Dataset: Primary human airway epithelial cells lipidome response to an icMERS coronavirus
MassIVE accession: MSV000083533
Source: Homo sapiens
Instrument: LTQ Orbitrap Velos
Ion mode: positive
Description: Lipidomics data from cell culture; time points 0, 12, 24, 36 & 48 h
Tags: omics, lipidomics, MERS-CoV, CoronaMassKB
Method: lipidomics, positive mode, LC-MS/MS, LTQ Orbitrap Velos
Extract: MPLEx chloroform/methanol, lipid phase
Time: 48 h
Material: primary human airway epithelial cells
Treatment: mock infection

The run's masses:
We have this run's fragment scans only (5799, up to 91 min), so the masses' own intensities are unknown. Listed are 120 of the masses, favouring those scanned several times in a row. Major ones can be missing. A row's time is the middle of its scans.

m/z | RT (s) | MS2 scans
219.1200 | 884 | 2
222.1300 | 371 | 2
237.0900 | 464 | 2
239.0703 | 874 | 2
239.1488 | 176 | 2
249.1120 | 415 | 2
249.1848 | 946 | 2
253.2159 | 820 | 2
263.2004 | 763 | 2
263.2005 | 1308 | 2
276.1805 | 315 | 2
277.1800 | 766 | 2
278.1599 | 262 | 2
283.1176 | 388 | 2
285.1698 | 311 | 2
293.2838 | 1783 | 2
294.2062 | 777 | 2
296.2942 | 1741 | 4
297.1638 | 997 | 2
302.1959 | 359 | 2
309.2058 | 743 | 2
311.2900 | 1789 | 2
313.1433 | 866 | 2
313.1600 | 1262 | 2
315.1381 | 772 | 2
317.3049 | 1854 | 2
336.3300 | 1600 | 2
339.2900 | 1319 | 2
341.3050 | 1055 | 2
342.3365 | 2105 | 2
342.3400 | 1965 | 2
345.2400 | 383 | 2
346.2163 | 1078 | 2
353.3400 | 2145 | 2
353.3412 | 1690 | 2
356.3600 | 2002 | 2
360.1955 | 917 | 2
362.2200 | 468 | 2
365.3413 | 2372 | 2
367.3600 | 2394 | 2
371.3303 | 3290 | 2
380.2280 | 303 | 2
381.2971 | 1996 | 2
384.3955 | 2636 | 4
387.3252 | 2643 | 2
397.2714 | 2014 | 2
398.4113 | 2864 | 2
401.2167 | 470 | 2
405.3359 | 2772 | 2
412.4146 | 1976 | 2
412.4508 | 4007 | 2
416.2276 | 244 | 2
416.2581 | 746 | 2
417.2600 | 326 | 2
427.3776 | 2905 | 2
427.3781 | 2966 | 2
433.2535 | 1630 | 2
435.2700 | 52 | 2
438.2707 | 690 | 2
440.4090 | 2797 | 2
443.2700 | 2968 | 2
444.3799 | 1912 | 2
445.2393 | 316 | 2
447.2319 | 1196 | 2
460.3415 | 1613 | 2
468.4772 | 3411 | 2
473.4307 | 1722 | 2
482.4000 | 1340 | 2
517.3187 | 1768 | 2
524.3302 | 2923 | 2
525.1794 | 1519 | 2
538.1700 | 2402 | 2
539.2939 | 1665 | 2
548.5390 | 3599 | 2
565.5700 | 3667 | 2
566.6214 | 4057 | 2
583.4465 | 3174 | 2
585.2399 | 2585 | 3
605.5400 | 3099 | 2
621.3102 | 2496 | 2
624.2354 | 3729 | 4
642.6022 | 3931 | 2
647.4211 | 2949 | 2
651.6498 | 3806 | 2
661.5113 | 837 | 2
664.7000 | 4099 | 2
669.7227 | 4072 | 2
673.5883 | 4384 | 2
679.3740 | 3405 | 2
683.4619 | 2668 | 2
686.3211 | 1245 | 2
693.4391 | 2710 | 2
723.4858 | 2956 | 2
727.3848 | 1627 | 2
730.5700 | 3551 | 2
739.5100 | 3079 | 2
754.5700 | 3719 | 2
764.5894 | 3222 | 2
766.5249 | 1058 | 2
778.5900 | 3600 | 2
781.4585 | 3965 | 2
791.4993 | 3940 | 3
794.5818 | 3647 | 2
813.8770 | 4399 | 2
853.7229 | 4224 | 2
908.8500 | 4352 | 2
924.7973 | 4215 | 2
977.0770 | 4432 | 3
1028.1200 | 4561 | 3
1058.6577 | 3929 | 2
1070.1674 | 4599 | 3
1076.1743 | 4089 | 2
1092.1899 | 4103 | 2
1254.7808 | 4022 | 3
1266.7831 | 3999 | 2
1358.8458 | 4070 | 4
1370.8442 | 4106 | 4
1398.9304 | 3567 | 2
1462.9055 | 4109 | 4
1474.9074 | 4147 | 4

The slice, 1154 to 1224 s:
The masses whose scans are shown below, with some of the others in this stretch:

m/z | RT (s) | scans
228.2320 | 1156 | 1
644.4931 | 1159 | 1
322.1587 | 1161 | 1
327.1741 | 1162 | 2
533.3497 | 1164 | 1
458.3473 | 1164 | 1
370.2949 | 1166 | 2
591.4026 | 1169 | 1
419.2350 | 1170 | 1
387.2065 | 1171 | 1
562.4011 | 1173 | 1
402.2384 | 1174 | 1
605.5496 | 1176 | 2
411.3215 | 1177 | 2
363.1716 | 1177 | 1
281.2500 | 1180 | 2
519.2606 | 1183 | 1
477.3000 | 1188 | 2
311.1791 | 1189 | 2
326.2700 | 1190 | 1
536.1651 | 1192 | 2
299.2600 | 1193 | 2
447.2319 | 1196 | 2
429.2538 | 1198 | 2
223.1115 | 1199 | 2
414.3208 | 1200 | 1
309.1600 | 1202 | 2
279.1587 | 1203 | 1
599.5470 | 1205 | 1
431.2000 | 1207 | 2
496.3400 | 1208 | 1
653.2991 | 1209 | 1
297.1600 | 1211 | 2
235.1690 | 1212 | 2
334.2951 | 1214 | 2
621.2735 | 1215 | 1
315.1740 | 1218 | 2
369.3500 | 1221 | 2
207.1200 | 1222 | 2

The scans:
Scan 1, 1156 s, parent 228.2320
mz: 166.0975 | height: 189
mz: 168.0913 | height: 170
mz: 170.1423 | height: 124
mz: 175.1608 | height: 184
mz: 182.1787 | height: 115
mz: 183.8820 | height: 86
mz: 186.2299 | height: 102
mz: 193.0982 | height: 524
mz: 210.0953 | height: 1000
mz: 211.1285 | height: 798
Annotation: Tentative composition C14H30NO+. Some main peaks are unassigned, so the spectrum may be mixed.

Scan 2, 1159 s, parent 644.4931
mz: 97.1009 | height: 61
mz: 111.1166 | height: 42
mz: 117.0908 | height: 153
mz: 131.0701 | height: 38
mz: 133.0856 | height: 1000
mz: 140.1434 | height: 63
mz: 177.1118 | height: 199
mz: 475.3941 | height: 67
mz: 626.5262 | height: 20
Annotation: [M+NH4]+ of C32H66O11; a weak lead is CCCCCCCCCCCCOCCOCCOCCOCCOCCOCCOCCOCCOCCOCCO or something close to it. Likely class: Organooxygen compounds.
Peak formulas, by exact mass:
  m/z 97.1009 C7H13+
  m/z 111.1166 C8H15+
  m/z 117.0908 C6H13O2+
  m/z 133.0856 C6H13O3+
  m/z 177.1118 C8H17O4+

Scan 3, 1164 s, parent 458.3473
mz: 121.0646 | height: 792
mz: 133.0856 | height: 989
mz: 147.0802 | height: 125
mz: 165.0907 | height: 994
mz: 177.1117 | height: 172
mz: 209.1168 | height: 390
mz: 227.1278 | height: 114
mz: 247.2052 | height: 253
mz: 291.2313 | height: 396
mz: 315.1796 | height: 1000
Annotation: [M+NH4]+ of C25H44O6; a weak lead is CCCCCCC(C)(C)c1ccc(OCCOCCOCCOCCOCCO)cc1 or something close to it. Likely class: Benzene and substituted derivatives.
Possible structures for C25H44O6 [M+NH4]+ (probability):
  CCCCCCC(C)(C)c1ccc(OCCOCCOCCOCCOCCO)cc1: 0.26
  CCCCCCCCCc1ccc(OCCOCCOCCOCCOCCO)cc1: 0.11
  CCCCCC(C)(CC)c1ccc(OCCOCCOCCOCCOCCO)cc1: 0.04
  CCC(C)CCC(CC)c1ccc(OCCOCCOCCOCCOCCO)cc1: 0.04
  something else: 0.55
Peak formulas, by exact mass:
  m/z 121.0646 C8H9O+
  m/z 147.0802 C10H11O+
  m/z 165.0907 C10H13O2+
  m/z 209.1168 C12H17O3+
  m/z 227.1278 C12H19O4+
  m/z 247.2052 C17H27O+
  m/z 315.1796 C16H27O6+

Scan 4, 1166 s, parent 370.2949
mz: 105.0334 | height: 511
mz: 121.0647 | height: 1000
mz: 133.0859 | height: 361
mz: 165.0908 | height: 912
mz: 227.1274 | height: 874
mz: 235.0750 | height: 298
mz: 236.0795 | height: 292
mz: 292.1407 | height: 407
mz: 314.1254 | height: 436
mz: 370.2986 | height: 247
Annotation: Ion C21H40NO4+, likely [M+NH4]+ of C21H36O4; structure open.
Peak formulas, by exact mass:
  m/z 105.0334 C7H5O+
  m/z 121.0647 C8H9O+
  m/z 165.0908 C10H13O2+
  m/z 227.1274 C12H19O4+
  m/z 370.2986 C21H40NO4+ precursor

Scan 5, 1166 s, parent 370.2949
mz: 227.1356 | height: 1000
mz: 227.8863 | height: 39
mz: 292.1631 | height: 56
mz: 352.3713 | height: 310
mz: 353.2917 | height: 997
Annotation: Tentative composition C21H40NO4+. Some main peaks are unassigned, so the spectrum may be mixed.

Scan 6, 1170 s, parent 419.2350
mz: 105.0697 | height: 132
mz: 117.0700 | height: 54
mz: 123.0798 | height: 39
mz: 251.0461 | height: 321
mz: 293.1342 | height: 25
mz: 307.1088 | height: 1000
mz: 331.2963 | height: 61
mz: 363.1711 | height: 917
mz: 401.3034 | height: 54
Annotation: Ion C24H36O4P+, likely [M+H]+ of C24H35O4P; structure open. Likely class: Organic phosphoric acids and derivatives.
Possible structures for C24H35O4P [M+H]+ (probability):
  CC(C)(C)c1ccc(OP(=O)(O)Oc2ccccc2C(C)(C)C)c(C(C)(C)C)c1: 0.20
  CC(C)(C)c1ccc(OP(=O)(O)Oc2ccc(C(C)(C)C)cc2C(C)(C)C)cc1 (in silico): 0.05
  something else: 0.75
Peak formulas, by exact mass:
  m/z 105.0697 C8H9+
  m/z 117.0700 C9H9+
  m/z 251.0461 C12H12O4P+
  m/z 307.1088 C16H20O4P+
  m/z 363.1711 C20H28O4P+ (loss of C4H8)

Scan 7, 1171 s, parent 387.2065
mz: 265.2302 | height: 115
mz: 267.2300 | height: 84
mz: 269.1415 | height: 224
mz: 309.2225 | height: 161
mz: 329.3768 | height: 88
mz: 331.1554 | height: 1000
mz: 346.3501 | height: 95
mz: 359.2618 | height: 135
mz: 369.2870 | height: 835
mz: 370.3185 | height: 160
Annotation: Tentative composition C25H27N2O2+.

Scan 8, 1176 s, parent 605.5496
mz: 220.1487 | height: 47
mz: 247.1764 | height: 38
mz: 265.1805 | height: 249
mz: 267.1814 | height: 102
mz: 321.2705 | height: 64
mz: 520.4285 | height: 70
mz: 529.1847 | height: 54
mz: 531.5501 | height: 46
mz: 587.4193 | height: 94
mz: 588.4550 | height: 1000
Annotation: Ion formula C39H73O4+; adduct and structure open. This scan alone may not settle the call. Some main peaks are unassigned, so the spectrum may be mixed.

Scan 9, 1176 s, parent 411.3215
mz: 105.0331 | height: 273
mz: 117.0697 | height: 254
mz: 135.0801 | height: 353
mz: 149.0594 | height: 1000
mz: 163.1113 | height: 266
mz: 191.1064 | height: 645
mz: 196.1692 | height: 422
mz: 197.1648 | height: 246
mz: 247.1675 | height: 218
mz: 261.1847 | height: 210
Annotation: Low-mass fragments fit 117.0697 C9H9+. No confident formula. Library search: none.

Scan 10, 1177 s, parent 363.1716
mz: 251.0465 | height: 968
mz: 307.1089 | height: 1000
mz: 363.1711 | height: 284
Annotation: Ion C20H28O4P+, likely [M+H]+ of C20H27O4P; structure open. Likely class: Organic phosphoric acids and derivatives.
Possible structures for C20H27O4P [M+H]+ (probability):
  bis(4-tert-butylphenyl) hydrogen phosphate, CC(C)(C)c1ccc(OP(=O)(O)Oc2ccc(C(C)(C)C)cc2)cc1: 0.28
  bis(2-tert-butylphenyl) hydrogen phosphate, CC(C)(C)c1ccccc1OP(=O)(O)Oc1ccccc1C(C)(C)C: 0.08
  something else: 0.64
Peak formulas, by exact mass:
  m/z 251.0465 C12H12O4P+
  m/z 307.1089 C16H20O4P+ (loss of C4H8)
  m/z 363.1711 C20H28O4P+ precursor

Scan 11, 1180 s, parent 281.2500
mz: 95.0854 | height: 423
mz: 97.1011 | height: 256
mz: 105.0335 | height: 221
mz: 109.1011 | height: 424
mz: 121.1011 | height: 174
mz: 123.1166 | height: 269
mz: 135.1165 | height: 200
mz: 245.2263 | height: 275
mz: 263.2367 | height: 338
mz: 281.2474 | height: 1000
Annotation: No confident formula. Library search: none.

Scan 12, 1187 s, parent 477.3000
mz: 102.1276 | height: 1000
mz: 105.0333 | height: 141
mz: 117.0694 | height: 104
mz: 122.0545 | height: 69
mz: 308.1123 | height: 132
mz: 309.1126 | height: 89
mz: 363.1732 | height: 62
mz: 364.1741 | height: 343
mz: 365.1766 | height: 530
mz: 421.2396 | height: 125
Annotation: Low-mass fragments fit 117.0694 C9H9+, 102.1276 C6H16N+. No confident formula. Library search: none.

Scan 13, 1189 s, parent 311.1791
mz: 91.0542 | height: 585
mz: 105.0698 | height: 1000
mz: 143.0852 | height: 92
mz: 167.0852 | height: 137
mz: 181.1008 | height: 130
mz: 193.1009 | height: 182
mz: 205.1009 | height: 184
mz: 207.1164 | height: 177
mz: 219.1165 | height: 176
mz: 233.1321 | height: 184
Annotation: Precursor loses C6H6 to 233.1321. Formula candidates: C24H23+, score 0.68; C16H27N2O2S+, score 0.31. Assuming C24H23+: peaks explained: 233.1321 C18H17+, 219.1165 C17H15+, 207.1164 C16H15+, 205.1009 C16H13+, 193.1009 C15H13+, 181.1008 C14H13+, 167.0852 C13H11+, 143.0852 C11H11+, 105.0698 C8H9+, 91.0542 C7H7+. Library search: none.

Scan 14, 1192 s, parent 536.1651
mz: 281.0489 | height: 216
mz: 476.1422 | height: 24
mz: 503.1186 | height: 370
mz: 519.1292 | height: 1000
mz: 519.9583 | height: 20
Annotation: Likely siloxane background ion. This scan alone may not settle the call.

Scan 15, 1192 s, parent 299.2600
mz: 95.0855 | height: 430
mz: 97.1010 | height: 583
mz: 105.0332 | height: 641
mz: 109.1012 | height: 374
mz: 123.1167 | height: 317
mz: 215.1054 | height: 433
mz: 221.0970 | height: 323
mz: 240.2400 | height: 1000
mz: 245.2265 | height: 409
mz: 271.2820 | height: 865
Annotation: Low-mass fragments fit 109.1012 C8H13+, 97.1010 C7H13+, 95.0855 C7H11+. No confident formula. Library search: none.

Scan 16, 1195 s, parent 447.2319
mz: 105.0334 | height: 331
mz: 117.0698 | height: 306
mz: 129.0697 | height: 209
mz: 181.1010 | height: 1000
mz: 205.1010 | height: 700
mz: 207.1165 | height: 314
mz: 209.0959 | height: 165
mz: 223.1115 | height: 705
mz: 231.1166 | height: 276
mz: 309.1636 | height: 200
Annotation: Formula candidates: C32H31O2+, score 0.65. Assuming C32H31O2+: fragment formulas: 309.1636 C24H21+, 231.1166 C18H15+, 223.1115 C16H15O+, 209.0959 C15H13O+, 207.1165 C16H15+, 205.1010 C16H13+, 181.1010 C14H13+, 129.0697 C10H9+, 117.0698 C9H9+, 105.0334 C7H5O+. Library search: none.

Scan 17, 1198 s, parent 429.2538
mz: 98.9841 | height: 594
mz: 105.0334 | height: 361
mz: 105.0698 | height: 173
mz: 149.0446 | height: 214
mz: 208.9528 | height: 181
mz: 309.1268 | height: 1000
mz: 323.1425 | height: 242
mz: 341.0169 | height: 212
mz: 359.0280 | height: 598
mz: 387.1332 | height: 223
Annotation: Probably not a sample metabolite as such: magnesium adduct ion, MgC15H39N3O9+.

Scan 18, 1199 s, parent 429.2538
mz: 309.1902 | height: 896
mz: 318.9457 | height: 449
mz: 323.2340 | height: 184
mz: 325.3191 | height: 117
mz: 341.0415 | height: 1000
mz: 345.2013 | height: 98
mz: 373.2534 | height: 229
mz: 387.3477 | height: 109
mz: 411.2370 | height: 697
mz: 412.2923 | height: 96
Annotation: Probably not a sample metabolite as such: magnesium adduct ion, MgC15H39N3O9+. This scan alone may not settle the call.

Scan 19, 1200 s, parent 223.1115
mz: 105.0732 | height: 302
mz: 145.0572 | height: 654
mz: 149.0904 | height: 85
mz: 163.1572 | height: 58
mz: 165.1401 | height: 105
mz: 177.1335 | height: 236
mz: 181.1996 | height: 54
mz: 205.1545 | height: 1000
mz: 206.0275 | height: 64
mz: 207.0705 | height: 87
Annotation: Ion formula C16H15O+; adduct and structure open. This scan alone may not settle the call. Some main peaks are unassigned, so the spectrum may be mixed.

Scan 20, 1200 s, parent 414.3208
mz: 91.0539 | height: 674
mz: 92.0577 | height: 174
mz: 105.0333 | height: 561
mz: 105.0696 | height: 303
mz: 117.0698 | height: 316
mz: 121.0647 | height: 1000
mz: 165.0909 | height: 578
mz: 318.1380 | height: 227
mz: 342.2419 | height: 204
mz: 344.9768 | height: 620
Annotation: Tentative composition C23H44NO5+.
Peak formulas, by exact mass:
  m/z 91.0539 C7H7+
  m/z 105.0333 C7H5O+
  m/z 105.0696 C8H9+
  m/z 117.0698 C9H9+
  m/z 121.0647 C8H9O+
  m/z 165.0909 C10H13O2+

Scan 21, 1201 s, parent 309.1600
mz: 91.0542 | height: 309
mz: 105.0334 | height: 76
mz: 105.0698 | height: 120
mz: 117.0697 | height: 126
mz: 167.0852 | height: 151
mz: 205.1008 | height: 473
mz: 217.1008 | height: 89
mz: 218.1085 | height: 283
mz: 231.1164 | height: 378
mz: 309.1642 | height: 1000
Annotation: Low-mass fragments fit 117.0697 C9H9+, 105.0698 C8H9+, 91.0542 C7H7+. Often a marker: 91.0542 (benzyl or tropylium); isomers are possible. Formula candidates: C19H21N2O2+, score 0.36. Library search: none.

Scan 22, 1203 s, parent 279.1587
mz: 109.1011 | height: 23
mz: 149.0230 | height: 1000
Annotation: Ion C16H23O4+, likely [M+H]+ of C16H22O4; structure open. Likely class: Benzene and substituted derivatives.
Peak formulas, by exact mass:
  m/z 149.0230 C8H5O3+

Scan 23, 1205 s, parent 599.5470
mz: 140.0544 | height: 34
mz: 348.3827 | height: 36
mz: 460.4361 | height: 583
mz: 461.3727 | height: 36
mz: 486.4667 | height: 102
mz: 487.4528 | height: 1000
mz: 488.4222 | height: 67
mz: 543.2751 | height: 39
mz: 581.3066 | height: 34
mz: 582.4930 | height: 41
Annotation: Formula candidates: C39H71N2O2+, score 0.13. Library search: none.

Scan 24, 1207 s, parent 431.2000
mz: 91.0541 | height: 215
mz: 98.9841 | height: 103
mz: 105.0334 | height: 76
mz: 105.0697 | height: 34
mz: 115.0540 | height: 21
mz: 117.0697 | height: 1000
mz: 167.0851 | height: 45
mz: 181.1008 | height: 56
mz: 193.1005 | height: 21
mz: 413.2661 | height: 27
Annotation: Formula candidates: C31H27O2+, score 0.65. Assuming C31H27O2+: assigned ions: 181.1008 C14H13+, 167.0851 C13H11+, 117.0697 C9H9+, 105.0334 C7H5O+, 91.0541 C7H7+. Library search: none.

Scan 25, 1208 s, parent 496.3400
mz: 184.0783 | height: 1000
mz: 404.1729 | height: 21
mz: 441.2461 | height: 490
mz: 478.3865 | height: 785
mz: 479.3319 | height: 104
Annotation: Tentative composition C24H51NO7P+. Some main peaks are unassigned, so the spectrum may be mixed.

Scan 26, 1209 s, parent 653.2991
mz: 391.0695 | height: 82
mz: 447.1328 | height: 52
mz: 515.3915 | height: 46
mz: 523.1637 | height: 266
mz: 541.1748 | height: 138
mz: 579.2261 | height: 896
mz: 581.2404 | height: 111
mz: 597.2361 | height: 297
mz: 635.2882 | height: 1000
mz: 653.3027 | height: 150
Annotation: Precursor loses H2O to 635.2882, C4H8 to 597.2361. Formula candidates: C29H49O16+, score 0.82; C42H41N2O5+, score 0.10. If right, neutral C29H48O16, [M+H]+. Assuming C29H49O16+: assigned product ions: 635.2882 C29H47O15+, 597.2361 C25H41O16+, 581.2404 C25H41O15+, 579.2261 C25H39O15+, 541.1748 C21H33O16+, 523.1637 C21H31O15+, 447.1328 C15H27O15+, 391.0695 C11H19O15+. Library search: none.

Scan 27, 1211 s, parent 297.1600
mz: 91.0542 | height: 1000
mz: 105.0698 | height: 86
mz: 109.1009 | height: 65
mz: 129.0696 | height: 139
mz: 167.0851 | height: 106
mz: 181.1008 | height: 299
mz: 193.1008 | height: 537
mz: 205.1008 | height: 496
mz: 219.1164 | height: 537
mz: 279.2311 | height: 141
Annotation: Low-mass fragments fit 129.0696 C10H9+, 109.1009 C8H13+, 105.0698 C8H9+, 91.0542 C7H7+. Often a marker: 91.0542 (benzyl or tropylium); isomers are possible. Formula candidates: C18H21N2O2+, score 0.45. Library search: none.

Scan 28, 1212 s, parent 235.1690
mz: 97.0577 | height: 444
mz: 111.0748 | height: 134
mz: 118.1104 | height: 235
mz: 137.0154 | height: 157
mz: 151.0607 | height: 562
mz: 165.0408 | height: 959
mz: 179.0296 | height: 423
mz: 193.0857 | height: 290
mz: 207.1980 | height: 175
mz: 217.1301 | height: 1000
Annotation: Ion formula C15H23O2+; adduct and structure open. This scan alone may not settle the call. Some main peaks are unassigned, so the spectrum may be mixed.

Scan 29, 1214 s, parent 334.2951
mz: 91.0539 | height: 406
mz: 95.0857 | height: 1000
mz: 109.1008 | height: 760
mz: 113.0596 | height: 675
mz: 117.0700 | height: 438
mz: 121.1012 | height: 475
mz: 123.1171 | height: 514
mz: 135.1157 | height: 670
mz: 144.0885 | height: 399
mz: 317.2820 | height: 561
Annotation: Tentative composition C18H40NO4+. This scan alone may not settle the call.
Peak formulas, by exact mass:
  m/z 91.0539 C7H7+
  m/z 95.0857 C7H11+
  m/z 109.1008 C8H13+
  m/z 113.0596 C6H9O2+
  m/z 117.0700 C9H9+
  m/z 121.1012 C9H13+
  m/z 123.1171 C9H15+
  m/z 135.1157 C10H15+

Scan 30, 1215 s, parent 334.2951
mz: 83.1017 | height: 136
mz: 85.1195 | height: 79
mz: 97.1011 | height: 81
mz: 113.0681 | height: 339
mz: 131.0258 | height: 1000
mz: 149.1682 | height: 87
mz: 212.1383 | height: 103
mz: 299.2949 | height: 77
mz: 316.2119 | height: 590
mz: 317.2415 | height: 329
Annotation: Tentative composition C18H40NO4+. This scan alone may not settle the call. Some main peaks are unassigned, so the spectrum may be mixed.

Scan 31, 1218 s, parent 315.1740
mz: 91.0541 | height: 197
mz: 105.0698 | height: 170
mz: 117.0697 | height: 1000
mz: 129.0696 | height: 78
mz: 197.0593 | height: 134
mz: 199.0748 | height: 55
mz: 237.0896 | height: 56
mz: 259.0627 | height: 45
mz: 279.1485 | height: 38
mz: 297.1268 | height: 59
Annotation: Ion C23H23O+, likely [M+H]+ of C23H22O; structure open.
Possible structures for C23H22O [M+H]+ (probability):
  1,2,5-triphenylpent-4-en-1-ol, OC(c1ccccc1)C(CC=Cc1ccccc1)c1ccccc1: 0.18
  1,2,5-triphenylpentan-3-one, O=C(CCc1ccccc1)C(Cc1ccccc1)c1ccccc1: 0.04
  OC(CCC=Cc1ccccc1)(c1ccccc1)c1ccccc1 (in silico): 0.03
  something else: 0.75
Peak formulas, by exact mass:
  m/z 91.0541 C7H7+
  m/z 105.0698 C8H9+
  m/z 117.0697 C9H9+
  m/z 129.0696 C10H9+

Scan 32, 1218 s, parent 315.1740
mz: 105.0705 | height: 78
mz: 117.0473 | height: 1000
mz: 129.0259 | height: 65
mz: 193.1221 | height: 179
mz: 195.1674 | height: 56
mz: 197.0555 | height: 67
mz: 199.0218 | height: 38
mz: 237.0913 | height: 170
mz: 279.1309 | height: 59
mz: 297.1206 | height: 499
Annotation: Tentative composition C23H23O+. This scan alone may not settle the call. Some main peaks are unassigned, so the spectrum may be mixed.

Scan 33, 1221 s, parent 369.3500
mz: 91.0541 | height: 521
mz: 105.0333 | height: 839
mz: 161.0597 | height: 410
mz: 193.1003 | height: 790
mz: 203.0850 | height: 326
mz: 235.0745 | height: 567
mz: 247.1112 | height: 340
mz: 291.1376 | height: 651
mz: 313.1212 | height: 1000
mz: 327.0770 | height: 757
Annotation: Low-mass fragments fit 91.0541 C7H7+. Often a marker: 91.0541 (benzyl or tropylium); isomers are possible. No confident formula. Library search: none.

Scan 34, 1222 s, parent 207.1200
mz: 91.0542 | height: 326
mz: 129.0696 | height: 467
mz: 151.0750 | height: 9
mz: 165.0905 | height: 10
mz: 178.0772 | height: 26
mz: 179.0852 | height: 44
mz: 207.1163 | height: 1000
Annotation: Formula candidates: C13H19S+, score 0.71. Assuming C13H19S+: fragment formulas: 129.0696 C10H9+, 91.0542 C7H7+. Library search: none.

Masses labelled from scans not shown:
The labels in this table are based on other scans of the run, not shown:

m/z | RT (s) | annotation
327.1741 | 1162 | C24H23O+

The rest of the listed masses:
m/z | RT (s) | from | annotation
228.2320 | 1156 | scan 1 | tentatively C14H30NO+ (the spectrum may be mixed)
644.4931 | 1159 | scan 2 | tentatively CCCCCCCCCCCCOCCOCCOCCOCCOCCOCCOCCOCCOCCOCCO or an isomer, C32H66O11 [M+NH4]+, usually a lab contaminant
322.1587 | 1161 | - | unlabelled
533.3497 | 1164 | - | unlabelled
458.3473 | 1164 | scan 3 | tentatively CCCCCCC(C)(C)c1ccc(OCCOCCOCCOCCOCCO)cc1 or an isomer, C25H44O6 [M+NH4]+, usually a lab contaminant
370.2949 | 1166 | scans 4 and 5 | probably C21H36O4 [M+NH4]+
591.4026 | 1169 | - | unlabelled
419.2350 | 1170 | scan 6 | probably C24H35O4P [M+H]+
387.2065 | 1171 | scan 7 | tentatively C25H27N2O2+
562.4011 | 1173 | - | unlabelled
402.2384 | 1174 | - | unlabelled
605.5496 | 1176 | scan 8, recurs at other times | probably C39H73O4+ (the spectrum may be mixed) (perhaps background, or a peak's tail)
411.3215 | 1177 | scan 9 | unlabelled
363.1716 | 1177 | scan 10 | probably C20H27O4P [M+H]+
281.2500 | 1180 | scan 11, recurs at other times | unlabelled (perhaps background, or a peak's tail)
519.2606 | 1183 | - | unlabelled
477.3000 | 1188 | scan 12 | unlabelled
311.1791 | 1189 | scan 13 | unlabelled
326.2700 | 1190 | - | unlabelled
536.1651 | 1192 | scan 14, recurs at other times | probably a siloxane background ion (perhaps background, or a peak's tail)
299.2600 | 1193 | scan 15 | unlabelled
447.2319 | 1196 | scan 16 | unlabelled
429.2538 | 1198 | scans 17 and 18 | probably a magnesium adduct ion
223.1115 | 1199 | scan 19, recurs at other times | probably C16H15O+ (the spectrum may be mixed) (perhaps background, or a peak's tail)
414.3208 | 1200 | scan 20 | tentatively C23H44NO5+
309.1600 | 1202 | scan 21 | unlabelled
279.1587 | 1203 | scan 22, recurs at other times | probably C16H22O4 [M+H]+ (perhaps background, or a peak's tail)
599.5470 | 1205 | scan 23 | unlabelled
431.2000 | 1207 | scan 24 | unlabelled
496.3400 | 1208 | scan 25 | tentatively C24H51NO7P+ (the spectrum may be mixed)
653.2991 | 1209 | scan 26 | unlabelled
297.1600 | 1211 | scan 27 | unlabelled
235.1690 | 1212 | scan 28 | probably C15H23O2+ (the spectrum may be mixed)
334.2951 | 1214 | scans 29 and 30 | tentatively C18H40NO4+
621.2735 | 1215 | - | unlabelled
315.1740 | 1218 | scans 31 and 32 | probably C23H22O [M+H]+
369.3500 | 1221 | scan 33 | unlabelled
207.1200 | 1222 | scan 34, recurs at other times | unlabelled (perhaps background, or a peak's tail)